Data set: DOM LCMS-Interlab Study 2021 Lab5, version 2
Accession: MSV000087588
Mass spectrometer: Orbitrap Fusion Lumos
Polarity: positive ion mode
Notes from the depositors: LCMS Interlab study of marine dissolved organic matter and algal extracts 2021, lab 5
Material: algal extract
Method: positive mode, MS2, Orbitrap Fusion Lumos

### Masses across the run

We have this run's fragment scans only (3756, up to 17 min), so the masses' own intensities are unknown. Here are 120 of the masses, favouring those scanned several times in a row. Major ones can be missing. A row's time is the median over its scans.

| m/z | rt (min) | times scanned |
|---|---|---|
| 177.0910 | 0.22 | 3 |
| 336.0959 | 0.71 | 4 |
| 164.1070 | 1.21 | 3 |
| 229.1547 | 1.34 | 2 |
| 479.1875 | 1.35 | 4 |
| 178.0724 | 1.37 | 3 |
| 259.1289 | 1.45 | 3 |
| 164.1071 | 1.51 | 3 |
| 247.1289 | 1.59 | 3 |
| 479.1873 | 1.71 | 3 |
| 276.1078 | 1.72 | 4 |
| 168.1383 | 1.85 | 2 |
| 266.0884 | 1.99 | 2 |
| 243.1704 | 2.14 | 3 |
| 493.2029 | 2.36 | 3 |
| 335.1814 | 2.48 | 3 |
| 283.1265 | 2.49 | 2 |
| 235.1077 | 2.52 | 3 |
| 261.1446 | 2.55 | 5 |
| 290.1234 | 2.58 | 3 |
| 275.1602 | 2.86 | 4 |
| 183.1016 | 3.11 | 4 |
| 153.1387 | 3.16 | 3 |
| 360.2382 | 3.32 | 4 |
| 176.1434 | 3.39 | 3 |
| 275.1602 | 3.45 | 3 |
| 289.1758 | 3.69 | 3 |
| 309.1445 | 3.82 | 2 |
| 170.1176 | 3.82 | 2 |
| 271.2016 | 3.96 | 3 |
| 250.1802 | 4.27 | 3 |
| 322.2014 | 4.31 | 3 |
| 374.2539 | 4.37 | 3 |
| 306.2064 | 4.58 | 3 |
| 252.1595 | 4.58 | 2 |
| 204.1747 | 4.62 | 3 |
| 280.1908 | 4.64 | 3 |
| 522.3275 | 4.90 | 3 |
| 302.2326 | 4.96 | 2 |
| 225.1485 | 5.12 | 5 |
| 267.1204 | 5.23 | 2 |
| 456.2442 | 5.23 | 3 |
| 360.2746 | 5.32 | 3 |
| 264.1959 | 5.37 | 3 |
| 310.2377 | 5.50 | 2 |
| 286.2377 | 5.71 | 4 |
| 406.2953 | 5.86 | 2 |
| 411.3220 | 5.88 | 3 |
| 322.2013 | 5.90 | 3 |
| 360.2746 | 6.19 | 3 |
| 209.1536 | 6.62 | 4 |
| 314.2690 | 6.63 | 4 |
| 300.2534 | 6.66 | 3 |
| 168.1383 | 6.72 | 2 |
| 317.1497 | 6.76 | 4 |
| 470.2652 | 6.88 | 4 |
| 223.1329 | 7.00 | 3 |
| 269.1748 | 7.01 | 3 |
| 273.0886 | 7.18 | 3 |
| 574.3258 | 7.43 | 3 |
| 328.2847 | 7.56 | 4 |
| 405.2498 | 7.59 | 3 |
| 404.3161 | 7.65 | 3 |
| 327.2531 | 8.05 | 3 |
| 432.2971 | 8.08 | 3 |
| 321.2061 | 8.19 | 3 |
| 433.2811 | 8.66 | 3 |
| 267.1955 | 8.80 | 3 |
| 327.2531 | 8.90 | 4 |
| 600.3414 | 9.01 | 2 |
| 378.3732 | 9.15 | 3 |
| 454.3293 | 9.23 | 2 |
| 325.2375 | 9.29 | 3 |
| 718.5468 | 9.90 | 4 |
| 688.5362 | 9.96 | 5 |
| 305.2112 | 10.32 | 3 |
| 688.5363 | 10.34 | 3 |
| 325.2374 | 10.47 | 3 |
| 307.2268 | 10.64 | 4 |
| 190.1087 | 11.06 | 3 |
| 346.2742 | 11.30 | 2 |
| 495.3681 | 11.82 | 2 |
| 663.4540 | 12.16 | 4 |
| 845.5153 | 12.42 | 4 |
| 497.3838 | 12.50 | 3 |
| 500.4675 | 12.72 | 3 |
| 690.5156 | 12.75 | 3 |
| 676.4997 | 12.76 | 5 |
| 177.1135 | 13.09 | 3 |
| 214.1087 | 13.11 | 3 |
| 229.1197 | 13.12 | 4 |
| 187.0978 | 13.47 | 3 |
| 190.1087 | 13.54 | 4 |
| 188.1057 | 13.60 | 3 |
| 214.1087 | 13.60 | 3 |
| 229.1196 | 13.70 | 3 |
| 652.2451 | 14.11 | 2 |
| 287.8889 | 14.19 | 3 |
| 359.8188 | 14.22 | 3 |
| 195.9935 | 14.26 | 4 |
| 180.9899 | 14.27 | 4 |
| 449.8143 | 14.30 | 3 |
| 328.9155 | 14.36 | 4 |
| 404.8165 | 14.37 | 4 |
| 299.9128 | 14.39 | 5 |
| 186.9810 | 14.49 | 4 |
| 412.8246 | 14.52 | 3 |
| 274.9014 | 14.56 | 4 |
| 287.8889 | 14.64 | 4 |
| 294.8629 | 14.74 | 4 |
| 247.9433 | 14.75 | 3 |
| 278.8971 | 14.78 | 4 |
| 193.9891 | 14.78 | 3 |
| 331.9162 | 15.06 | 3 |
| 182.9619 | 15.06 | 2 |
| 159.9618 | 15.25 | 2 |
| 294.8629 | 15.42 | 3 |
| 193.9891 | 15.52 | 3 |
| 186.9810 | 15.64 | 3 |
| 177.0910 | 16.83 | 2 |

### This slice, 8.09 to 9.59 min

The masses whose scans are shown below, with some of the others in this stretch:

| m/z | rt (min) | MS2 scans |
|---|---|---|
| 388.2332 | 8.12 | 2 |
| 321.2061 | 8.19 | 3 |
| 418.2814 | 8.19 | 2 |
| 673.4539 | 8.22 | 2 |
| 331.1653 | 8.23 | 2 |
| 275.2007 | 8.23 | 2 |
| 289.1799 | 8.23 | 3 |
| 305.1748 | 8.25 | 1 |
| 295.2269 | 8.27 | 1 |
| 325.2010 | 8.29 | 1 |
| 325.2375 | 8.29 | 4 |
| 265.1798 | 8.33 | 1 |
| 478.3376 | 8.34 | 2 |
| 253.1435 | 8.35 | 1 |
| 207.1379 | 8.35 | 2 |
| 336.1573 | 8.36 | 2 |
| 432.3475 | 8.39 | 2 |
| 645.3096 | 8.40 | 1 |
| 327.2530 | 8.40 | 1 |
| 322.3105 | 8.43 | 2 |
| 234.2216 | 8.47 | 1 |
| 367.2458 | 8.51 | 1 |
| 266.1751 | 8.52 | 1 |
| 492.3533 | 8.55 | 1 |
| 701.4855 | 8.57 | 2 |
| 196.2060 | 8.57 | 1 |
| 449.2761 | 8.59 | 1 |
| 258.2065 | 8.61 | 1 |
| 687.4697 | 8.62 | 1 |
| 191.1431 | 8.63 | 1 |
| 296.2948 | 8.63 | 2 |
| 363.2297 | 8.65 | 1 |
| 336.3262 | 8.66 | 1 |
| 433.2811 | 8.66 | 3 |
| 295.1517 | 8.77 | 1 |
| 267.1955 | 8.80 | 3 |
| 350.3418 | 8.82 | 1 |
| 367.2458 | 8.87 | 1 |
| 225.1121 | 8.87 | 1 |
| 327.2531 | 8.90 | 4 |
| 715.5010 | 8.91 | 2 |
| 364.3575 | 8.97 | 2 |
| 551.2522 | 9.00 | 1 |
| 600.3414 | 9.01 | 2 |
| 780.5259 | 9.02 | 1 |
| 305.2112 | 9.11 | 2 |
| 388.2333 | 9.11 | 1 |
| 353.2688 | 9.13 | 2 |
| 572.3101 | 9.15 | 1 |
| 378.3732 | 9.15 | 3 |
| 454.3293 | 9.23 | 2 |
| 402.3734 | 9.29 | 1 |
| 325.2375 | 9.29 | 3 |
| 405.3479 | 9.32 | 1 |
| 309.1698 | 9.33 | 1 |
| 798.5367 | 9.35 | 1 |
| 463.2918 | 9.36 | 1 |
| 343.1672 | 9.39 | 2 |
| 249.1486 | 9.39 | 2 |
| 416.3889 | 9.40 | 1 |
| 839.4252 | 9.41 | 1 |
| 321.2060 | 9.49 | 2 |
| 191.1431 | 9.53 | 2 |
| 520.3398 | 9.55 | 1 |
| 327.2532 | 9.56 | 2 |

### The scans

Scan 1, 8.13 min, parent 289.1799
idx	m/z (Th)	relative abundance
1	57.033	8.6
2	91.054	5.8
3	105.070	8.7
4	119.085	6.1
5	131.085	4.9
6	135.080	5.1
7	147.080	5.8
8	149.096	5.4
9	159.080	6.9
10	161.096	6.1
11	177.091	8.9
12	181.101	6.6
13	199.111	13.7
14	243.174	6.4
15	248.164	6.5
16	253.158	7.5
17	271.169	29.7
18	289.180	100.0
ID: The ion is C18H25O3+. Estimated probability 1.00.
Fragment ions:
57.033 = C3H5O+
91.054 = C7H7+
105.070 = C8H9+
119.085 = C9H11+
131.085 = C10H11+
135.080 = C9H11O+
147.080 = C10H11O+
149.096 = C10H13O+
159.080 = C11H11O+
161.096 = C11H13O+
177.091 = C11H13O2+
199.111 = C14H15O+ loss of C4H10O2
243.174 = C17H23O+ loss of CH2O2
253.158 = C18H21O+ loss of 2 H2O
271.169 = C18H23O2+ loss of H2O
289.180 = C18H25O3+ (precursor)

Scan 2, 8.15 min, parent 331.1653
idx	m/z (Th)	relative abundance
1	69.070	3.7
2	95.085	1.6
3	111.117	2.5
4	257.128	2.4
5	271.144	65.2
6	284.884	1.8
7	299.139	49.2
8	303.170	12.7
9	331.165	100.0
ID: C18H23N2O4+; most likely C18H22N2O4 as [M+H]+. No structure assigned. Estimated probability 0.90.
Fragment ions:
69.070 = C5H9+
271.144 = C16H19N2O2+ loss of C2H4O2
299.139 = C17H19N2O3+ loss of CH4O
303.170 = C17H23N2O3+ loss of CO
331.165 = C18H23N2O4+ (precursor)
Candidates for C18H22N2O4 [M+H]+, with the chance of each:
0.06 CCC1=C(C)C(=O)NC1=Cc1[nH]c(C=O)c(CCC(=O)OC)c1C
0.04 CCC1=C(C)C(=Cc2[nH]c(C=O)c(CCC(=O)OC)c2C)NC1=O
0.90 not listed

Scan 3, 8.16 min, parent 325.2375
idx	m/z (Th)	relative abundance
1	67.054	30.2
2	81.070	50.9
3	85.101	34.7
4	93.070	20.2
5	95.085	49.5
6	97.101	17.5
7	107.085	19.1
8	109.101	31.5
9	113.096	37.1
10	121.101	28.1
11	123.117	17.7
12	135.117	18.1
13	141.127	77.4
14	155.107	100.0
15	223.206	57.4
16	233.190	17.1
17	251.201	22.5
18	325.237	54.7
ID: The ion is C19H33O4+. Estimated probability 0.99.
Fragment ions:
67.054 = C5H7+
81.070 = C6H9+
85.101 = C6H13+
93.070 = C7H9+
95.085 = C7H11+
97.101 = C7H13+
107.085 = C8H11+
109.101 = C8H13+
113.096 = C7H13O+
121.101 = C9H13+
123.117 = C9H15+
135.117 = C10H15+
141.127 = C9H17O+
155.107 = C9H15O2+
223.206 = C15H27O+
233.190 = C16H25O+ loss of C3H8O3
251.201 = C16H27O2+ loss of C3H6O2
325.237 = C19H33O4+ (precursor)

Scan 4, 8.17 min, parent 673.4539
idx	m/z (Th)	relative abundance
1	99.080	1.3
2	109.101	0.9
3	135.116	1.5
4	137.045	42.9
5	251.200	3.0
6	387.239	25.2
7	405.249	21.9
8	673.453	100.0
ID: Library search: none. Formula candidates: C37H61N4O7+, score 0.35. Small ions: 137.045 C5H5N4O+.

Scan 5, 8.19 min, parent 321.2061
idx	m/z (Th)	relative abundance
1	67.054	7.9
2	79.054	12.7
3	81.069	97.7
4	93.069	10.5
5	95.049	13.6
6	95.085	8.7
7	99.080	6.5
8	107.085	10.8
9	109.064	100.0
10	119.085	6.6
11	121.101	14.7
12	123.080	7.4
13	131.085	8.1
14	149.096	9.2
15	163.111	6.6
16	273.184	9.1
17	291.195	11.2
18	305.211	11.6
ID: The ion is C19H29O4+. Estimated probability 1.00.
Fragment ions:
67.054 = C5H7+
79.054 = C6H7+
81.069 = C6H9+
93.069 = C7H9+
95.049 = C6H7O+
95.085 = C7H11+
99.080 = C6H11O+
107.085 = C8H11+
109.064 = C7H9O+
119.085 = C9H11+
121.101 = C9H13+
123.080 = C8H11O+
131.085 = C10H11+
149.096 = C10H13O+
163.111 = C11H15O+
273.184 = C18H25O2+ loss of CH4O2
291.195 = C18H27O3+ loss of CH2O

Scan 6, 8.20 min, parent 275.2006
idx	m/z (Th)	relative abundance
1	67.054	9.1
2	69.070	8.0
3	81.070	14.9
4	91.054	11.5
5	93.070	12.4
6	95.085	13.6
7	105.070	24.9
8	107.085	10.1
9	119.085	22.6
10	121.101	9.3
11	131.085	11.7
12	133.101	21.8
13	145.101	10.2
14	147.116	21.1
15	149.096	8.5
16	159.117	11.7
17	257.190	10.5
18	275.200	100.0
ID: The ion is C18H27O2+. Estimated probability 1.00. Class: Fatty Acyls.
Fragment ions:
67.054 = C5H7+
69.070 = C5H9+
81.070 = C6H9+
91.054 = C7H7+
93.070 = C7H9+
95.085 = C7H11+
105.070 = C8H9+
107.085 = C8H11+
119.085 = C9H11+
121.101 = C9H13+
131.085 = C10H11+
133.101 = C10H13+
145.101 = C11H13+
147.116 = C11H15+
149.096 = C10H13O+
159.117 = C12H15+
257.190 = C18H25O+ loss of H2O
275.200 = C18H27O2+ (precursor)

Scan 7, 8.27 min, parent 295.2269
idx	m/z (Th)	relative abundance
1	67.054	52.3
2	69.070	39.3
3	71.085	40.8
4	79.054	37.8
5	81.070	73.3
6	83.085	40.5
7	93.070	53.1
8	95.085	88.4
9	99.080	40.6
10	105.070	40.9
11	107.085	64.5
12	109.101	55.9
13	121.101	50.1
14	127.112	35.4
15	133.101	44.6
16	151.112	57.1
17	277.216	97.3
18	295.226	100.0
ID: C18H31O3+; most likely C18H30O3 as [M+H]+. No structure assigned. Estimated probability 0.80. Class: Fatty Acyls.
Fragment ions:
67.054 = C5H7+
69.070 = C5H9+
71.085 = C5H11+
79.054 = C6H7+
81.070 = C6H9+
83.085 = C6H11+
93.070 = C7H9+
95.085 = C7H11+
99.080 = C6H11O+
105.070 = C8H9+
107.085 = C8H11+
109.101 = C8H13+
121.101 = C9H13+
127.112 = C8H15O+
133.101 = C10H13+
151.112 = C10H15O+
277.216 = C18H29O2+ loss of H2O
295.226 = C18H31O3+ (precursor)

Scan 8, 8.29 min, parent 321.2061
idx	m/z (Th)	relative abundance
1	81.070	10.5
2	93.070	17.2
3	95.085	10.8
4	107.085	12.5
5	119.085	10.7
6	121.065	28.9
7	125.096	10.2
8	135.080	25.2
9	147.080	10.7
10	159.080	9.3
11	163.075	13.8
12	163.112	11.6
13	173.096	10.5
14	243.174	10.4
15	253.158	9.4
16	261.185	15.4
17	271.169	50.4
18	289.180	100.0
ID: C19H29O4+; most likely C19H28O4 as [M+H]+. No structure assigned. Estimated probability 0.79.
Fragment ions:
81.070 = C6H9+
93.070 = C7H9+
95.085 = C7H11+
107.085 = C8H11+
119.085 = C9H11+
121.065 = C8H9O+
125.096 = C8H13O+
135.080 = C9H11O+
147.080 = C10H11O+
159.080 = C11H11O+
163.075 = C10H11O2+
163.112 = C11H15O+
173.096 = C12H13O+
243.174 = C17H23O+ loss of C2H6O3
253.158 = C18H21O+
261.185 = C17H25O2+ loss of C2H4O2
271.169 = C18H23O2+
289.180 = C18H25O3+ loss of CH4O
Candidates for C19H28O4 [M+H]+, with the chance of each:
0.18 CCC1=C(C=CC(=O)CCCCCCCC(=O)OC)CCC1=O
0.82 not listed

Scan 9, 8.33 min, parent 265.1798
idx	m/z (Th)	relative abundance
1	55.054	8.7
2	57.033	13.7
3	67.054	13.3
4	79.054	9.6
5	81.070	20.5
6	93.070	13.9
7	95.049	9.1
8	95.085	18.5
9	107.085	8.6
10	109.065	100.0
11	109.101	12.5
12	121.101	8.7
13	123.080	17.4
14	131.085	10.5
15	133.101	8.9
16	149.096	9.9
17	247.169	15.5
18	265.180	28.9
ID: The ion is C16H25O3+. Estimated probability 1.00.
Fragment ions:
55.054 = C4H7+
57.033 = C3H5O+
67.054 = C5H7+
79.054 = C6H7+
81.070 = C6H9+
93.070 = C7H9+
95.049 = C6H7O+
95.085 = C7H11+
107.085 = C8H11+
109.065 = C7H9O+
109.101 = C8H13+
121.101 = C9H13+
123.080 = C8H11O+
131.085 = C10H11+
133.101 = C10H13+
149.096 = C10H13O+
247.169 = C16H23O2+ loss of H2O
265.180 = C16H25O3+ (precursor)

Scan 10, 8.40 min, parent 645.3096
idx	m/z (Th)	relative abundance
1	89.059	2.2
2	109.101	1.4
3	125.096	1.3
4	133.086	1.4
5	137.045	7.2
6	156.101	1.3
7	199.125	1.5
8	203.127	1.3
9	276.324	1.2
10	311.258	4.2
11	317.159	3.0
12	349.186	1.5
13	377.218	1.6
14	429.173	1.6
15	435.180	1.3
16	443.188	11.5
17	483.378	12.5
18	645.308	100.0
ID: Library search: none. Formula: undetermined. Small ions: 156.101 C8H14NO2+, 137.045 C5H5N4O+, 133.086 C6H13O3+, 125.096 C8H13O+, 109.101 C8H13+, 89.059 C4H9O2+. Commonly read as 89.059 (polyethylene glycol unit), though other structures fit.

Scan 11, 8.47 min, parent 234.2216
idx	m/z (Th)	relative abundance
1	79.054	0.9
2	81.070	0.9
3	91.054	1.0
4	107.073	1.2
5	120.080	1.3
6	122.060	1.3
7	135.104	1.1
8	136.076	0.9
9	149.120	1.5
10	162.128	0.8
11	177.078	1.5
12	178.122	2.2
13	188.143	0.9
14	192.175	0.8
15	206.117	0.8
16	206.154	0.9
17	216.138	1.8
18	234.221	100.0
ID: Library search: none. Formula: undetermined. Mass differences fit C3H6 to 192.175. Small ions: 162.128 C11H16N+, 120.080 C8H10N+, 91.054 C7H7+, 81.070 C6H9+, 79.054 C6H7+. Commonly read as 120.080 (phenylalanine immonium), 91.054 (benzyl or tropylium), though other structures fit.

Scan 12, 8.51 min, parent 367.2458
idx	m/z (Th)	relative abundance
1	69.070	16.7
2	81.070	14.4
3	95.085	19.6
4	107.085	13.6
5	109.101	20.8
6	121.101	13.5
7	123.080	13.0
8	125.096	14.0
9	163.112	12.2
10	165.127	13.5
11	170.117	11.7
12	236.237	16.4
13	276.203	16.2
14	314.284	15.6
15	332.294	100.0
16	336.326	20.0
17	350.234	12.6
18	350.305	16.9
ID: The ion is C19H36NaO5+. Estimated probability 0.98. Class: Fatty Acyls. This ion alone may not settle the call.
Fragment ions:
69.070 = C5H9+
81.070 = C6H9+
95.085 = C7H11+
107.085 = C8H11+
109.101 = C8H13+
121.101 = C9H13+
123.080 = C8H11O+
125.096 = C8H13O+
163.112 = C11H15O+
165.127 = C11H17O+

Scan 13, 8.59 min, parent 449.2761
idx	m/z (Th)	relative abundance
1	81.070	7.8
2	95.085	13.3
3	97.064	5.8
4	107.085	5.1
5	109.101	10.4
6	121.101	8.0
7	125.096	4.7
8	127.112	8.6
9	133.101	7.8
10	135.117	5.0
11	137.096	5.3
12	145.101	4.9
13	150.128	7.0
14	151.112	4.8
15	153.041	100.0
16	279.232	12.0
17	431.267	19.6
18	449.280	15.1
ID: Tentative composition C23H37N4O5+. Estimated probability 0.65.
Fragment ions:
81.070 = C6H9+
95.085 = C7H11+
97.064 = C6H9O+
107.085 = C8H11+
109.101 = C8H13+
121.101 = C9H13+
125.096 = C8H13O+
127.112 = C8H15O+
133.101 = C10H13+
135.117 = C10H15+
137.096 = C9H13O+
145.101 = C11H13+
150.128 = C10H16N+
151.112 = C10H15O+
153.041 = C5H5N4O2+
279.232 = C18H31O2+
449.280 = C23H37N4O5+ (precursor)

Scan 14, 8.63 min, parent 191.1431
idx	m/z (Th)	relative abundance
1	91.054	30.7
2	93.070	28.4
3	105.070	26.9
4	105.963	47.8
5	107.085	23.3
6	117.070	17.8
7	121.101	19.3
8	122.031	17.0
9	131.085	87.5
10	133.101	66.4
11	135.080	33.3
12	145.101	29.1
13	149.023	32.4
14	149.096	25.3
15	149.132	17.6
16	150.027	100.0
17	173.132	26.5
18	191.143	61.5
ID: The ion is C13H19O+. Estimated probability 1.00.
Fragment ions:
91.054 = C7H7+
93.070 = C7H9+ loss of C6H10O
105.070 = C8H9+ loss of C5H10O
107.085 = C8H11+ loss of C5H8O
117.070 = C9H9+ loss of C4H10O
121.101 = C9H13+ loss of C4H6O
131.085 = C10H11+ loss of C3H8O
133.101 = C10H13+ loss of C3H6O
135.080 = C9H11O+ loss of C4H8
145.101 = C11H13+ loss of C2H6O
149.096 = C10H13O+ loss of C3H6
149.132 = C11H17+ loss of C2H2O
173.132 = C13H17+ loss of H2O
191.143 = C13H19O+ (precursor)

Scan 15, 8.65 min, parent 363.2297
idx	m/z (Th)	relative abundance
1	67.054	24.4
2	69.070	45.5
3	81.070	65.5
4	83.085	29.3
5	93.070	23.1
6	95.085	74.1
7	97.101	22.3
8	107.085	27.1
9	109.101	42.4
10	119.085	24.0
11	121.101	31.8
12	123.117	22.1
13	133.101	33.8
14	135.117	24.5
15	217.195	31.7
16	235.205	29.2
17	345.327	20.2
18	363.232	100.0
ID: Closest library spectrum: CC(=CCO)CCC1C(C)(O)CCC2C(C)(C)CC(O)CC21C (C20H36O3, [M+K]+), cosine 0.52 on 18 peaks; too weak to name it. Formula candidates: C18H36O5P+, score 0.36. Small ions: 135.117 C10H15+, 133.101 C10H13+, 123.117 C9H15+, 121.101 C9H13+, 119.085 C9H11+, 109.101 C8H13+, 107.085 C8H11+, 97.101 C7H13+, 95.085 C7H11+, 93.070 C7H9+, 83.085 C6H11+, 81.070 C6H9+, 69.070 C5H9+, 67.054 C5H7+.

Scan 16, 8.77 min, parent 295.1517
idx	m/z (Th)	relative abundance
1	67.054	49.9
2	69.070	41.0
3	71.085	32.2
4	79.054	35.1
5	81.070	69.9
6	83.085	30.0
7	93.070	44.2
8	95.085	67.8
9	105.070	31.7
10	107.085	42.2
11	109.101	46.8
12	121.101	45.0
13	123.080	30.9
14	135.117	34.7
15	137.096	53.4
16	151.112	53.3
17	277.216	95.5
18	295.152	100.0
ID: Tentative composition C14H24NaO5+. Estimated probability 0.52.
Fragment ions:
67.054 = C5H7+
69.070 = C5H9+
71.085 = C5H11+
79.054 = C6H7+
81.070 = C6H9+
83.085 = C6H11+
93.070 = C7H9+
95.085 = C7H11+
105.070 = C8H9+
107.085 = C8H11+
109.101 = C8H13+
121.101 = C9H13+
123.080 = C8H11O+
135.117 = C10H15+
137.096 = C9H13O+
151.112 = C10H15O+
295.152 = C14H24NaO5+ (precursor)

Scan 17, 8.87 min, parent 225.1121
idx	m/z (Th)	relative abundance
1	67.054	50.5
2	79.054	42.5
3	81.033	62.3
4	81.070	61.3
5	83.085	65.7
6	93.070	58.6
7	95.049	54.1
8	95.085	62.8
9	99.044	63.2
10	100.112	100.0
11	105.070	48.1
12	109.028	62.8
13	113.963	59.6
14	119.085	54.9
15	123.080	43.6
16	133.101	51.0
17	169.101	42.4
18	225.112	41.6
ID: The ion is C12H17O4+. Estimated probability 0.98.
Fragment ions:
67.054 = C5H7+
79.054 = C6H7+
81.033 = C5H5O+
81.070 = C6H9+
83.085 = C6H11+
93.070 = C7H9+
95.049 = C6H7O+
95.085 = C7H11+
99.044 = C5H7O2+
105.070 = C8H9+
109.028 = C6H5O2+
119.085 = C9H11+
123.080 = C8H11O+
133.101 = C10H13+ loss of C2H4O4
225.112 = C12H17O4+ (precursor)

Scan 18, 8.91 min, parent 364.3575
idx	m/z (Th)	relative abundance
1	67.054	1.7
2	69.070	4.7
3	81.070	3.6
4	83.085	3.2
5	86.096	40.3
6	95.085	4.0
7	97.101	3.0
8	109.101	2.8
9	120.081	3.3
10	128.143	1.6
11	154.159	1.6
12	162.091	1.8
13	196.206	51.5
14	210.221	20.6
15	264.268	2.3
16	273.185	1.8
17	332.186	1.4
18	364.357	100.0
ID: Tentative composition C24H46NO+. Estimated probability 0.84.
Fragment ions:
69.070 = C5H9+
81.070 = C6H9+
83.085 = C6H11+
86.096 = C5H12N+
95.085 = C7H11+
97.101 = C7H13+
109.101 = C8H13+
120.081 = C8H10N+
196.206 = C13H26N+
210.221 = C14H28N+
264.268 = C18H34N+
364.357 = C24H46NO+ (precursor)

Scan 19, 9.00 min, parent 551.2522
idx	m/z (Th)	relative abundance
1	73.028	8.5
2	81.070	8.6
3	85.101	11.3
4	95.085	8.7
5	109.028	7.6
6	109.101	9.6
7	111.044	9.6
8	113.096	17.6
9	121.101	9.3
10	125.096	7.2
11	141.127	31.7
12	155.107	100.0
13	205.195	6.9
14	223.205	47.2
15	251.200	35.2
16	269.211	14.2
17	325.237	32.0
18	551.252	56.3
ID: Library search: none. Formula candidates: C25H43O11S+, score 0.13. Small ions: 155.107 C9H15O2+, 141.127 C9H17O+, 125.096 C8H13O+, 121.101 C9H13+, 113.096 C7H13O+, 111.044 C6H7O2+, 109.101 C8H13+, 109.028 C6H5O2+, 95.085 C7H11+, 85.101 C6H13+, 81.070 C6H9+, 73.028 C3H5O2+.

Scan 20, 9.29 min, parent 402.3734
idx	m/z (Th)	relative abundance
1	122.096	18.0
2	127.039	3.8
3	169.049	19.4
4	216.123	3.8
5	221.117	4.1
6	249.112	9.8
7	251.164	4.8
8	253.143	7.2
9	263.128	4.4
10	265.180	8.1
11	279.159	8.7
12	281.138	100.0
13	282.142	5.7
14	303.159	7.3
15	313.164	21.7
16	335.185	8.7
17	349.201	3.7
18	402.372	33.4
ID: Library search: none. Formula: undetermined. Small ions: 169.049 C8H9O4+, 122.096 C8H12N+.

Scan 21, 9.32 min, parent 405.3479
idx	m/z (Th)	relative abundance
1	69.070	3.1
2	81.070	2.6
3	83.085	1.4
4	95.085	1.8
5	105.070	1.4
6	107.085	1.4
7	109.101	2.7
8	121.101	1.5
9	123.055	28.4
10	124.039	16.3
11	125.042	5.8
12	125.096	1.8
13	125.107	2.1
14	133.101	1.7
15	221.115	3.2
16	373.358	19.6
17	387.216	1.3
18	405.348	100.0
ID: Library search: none. Formula: undetermined. Small ions: 133.101 C10H13+, 125.107 C7H13N2+, 125.096 C8H13O+, 124.039 C6H6NO2+, 123.055 C6H7N2O+, 121.101 C9H13+, 109.101 C8H13+, 95.085 C7H11+, 81.070 C6H9+, 69.070 C5H9+.

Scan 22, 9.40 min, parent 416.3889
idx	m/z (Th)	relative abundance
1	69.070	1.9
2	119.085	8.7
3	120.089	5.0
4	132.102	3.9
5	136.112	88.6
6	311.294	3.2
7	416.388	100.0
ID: C28H50NO+; most likely C28H49NO as [M+H]+. No structure assigned. Estimated probability 0.79. Class: Benzene and substituted derivatives.
Fragment ions:
119.085 = C9H11+
136.112 = C9H14N+
416.388 = C28H50NO+ (precursor)
Candidates for C28H49NO [M+H]+, with the chance of each:
0.14 CCCCCCCCCCCCCCCCCCC(=O)Nc1ccc(CCC)cc1 (in silico)
0.86 not listed

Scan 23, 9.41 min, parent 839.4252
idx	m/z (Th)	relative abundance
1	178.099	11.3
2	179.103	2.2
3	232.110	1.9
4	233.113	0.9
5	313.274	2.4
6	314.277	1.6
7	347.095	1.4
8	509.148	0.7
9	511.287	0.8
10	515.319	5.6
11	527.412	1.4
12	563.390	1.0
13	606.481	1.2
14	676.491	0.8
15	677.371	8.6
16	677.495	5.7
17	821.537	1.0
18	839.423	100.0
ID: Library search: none. Formula: undetermined. Mass differences fit C6H10O5 to 677.371, C12H20O10 to 515.319.

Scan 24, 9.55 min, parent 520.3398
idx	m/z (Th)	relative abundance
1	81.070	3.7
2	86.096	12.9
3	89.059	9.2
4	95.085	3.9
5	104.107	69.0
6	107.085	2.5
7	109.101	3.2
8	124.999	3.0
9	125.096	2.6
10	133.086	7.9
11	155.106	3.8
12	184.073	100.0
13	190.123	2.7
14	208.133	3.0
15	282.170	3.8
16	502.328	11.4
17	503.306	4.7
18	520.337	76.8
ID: Lipid: LPC 18:2 (C26H50NO7P, [M+H]+).
Fragment ions:
86.096 = C5H12N+
104.107 = C5H14NO+
184.073 = C5H15NO4P+
502.328 = C26H49NO6P+ loss of H2O
520.337 = C26H51NO7P+ (precursor)

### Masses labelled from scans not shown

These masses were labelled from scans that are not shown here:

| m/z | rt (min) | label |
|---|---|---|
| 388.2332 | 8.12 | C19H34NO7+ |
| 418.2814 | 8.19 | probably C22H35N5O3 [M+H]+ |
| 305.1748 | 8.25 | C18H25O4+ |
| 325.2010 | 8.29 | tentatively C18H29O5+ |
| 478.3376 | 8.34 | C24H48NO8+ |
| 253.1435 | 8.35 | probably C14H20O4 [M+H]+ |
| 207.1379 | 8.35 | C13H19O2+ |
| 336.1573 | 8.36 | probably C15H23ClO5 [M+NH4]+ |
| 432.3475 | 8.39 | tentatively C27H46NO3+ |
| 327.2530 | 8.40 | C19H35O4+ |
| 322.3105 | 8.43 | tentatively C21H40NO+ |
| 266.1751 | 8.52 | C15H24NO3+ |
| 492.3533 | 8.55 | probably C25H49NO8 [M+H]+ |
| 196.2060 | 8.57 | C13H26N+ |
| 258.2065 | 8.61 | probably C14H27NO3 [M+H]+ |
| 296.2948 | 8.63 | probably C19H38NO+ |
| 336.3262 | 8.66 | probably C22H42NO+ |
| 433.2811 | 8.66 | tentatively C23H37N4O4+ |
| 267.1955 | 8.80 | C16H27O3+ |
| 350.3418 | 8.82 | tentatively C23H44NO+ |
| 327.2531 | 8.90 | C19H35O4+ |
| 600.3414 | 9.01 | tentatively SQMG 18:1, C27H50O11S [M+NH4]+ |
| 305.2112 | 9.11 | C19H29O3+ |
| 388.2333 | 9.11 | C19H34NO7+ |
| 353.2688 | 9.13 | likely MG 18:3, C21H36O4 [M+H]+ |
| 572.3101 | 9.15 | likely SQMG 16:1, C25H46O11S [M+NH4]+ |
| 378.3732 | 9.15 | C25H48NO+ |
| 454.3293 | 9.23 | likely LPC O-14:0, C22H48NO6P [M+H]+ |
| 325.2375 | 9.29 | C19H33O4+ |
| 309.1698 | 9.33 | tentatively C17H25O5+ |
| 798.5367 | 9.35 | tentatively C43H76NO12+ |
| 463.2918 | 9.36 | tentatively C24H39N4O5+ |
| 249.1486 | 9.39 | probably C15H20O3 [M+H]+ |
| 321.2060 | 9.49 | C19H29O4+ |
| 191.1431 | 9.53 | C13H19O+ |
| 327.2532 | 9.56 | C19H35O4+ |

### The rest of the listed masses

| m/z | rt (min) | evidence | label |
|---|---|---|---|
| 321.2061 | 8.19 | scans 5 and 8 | probably C19H28O4 [M+H]+ |
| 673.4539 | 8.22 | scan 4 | unassigned |
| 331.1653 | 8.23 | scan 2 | probably C18H22N2O4 [M+H]+ |
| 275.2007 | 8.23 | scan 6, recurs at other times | C18H27O2+ (perhaps background, or a peak's tail) |
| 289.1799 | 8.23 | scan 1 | C18H25O3+ |
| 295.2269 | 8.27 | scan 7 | probably C18H30O3 [M+H]+ |
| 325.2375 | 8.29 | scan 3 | C19H33O4+ |
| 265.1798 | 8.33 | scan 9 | C16H25O3+ |
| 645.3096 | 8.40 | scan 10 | unassigned |
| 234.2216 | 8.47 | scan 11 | unassigned |
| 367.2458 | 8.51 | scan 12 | probably C19H36NaO5+ |
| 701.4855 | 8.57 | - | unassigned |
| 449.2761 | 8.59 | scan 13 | tentatively C23H37N4O5+ |
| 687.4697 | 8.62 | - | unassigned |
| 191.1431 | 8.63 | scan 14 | C13H19O+ |
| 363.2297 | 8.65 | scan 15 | unassigned |
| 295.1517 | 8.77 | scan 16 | tentatively C14H24NaO5+ |
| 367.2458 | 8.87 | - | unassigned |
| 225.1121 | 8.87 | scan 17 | C12H17O4+ |
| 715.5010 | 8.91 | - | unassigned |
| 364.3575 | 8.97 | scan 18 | tentatively C24H46NO+ |
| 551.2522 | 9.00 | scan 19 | unassigned |
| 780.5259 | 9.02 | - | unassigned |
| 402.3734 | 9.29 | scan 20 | unassigned |
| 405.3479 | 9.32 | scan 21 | unassigned |
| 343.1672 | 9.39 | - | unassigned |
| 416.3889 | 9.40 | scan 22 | probably C28H49NO [M+H]+ |
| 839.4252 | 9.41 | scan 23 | unassigned |
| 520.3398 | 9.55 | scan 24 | LPC 18:2, C26H50NO7P [M+H]+ |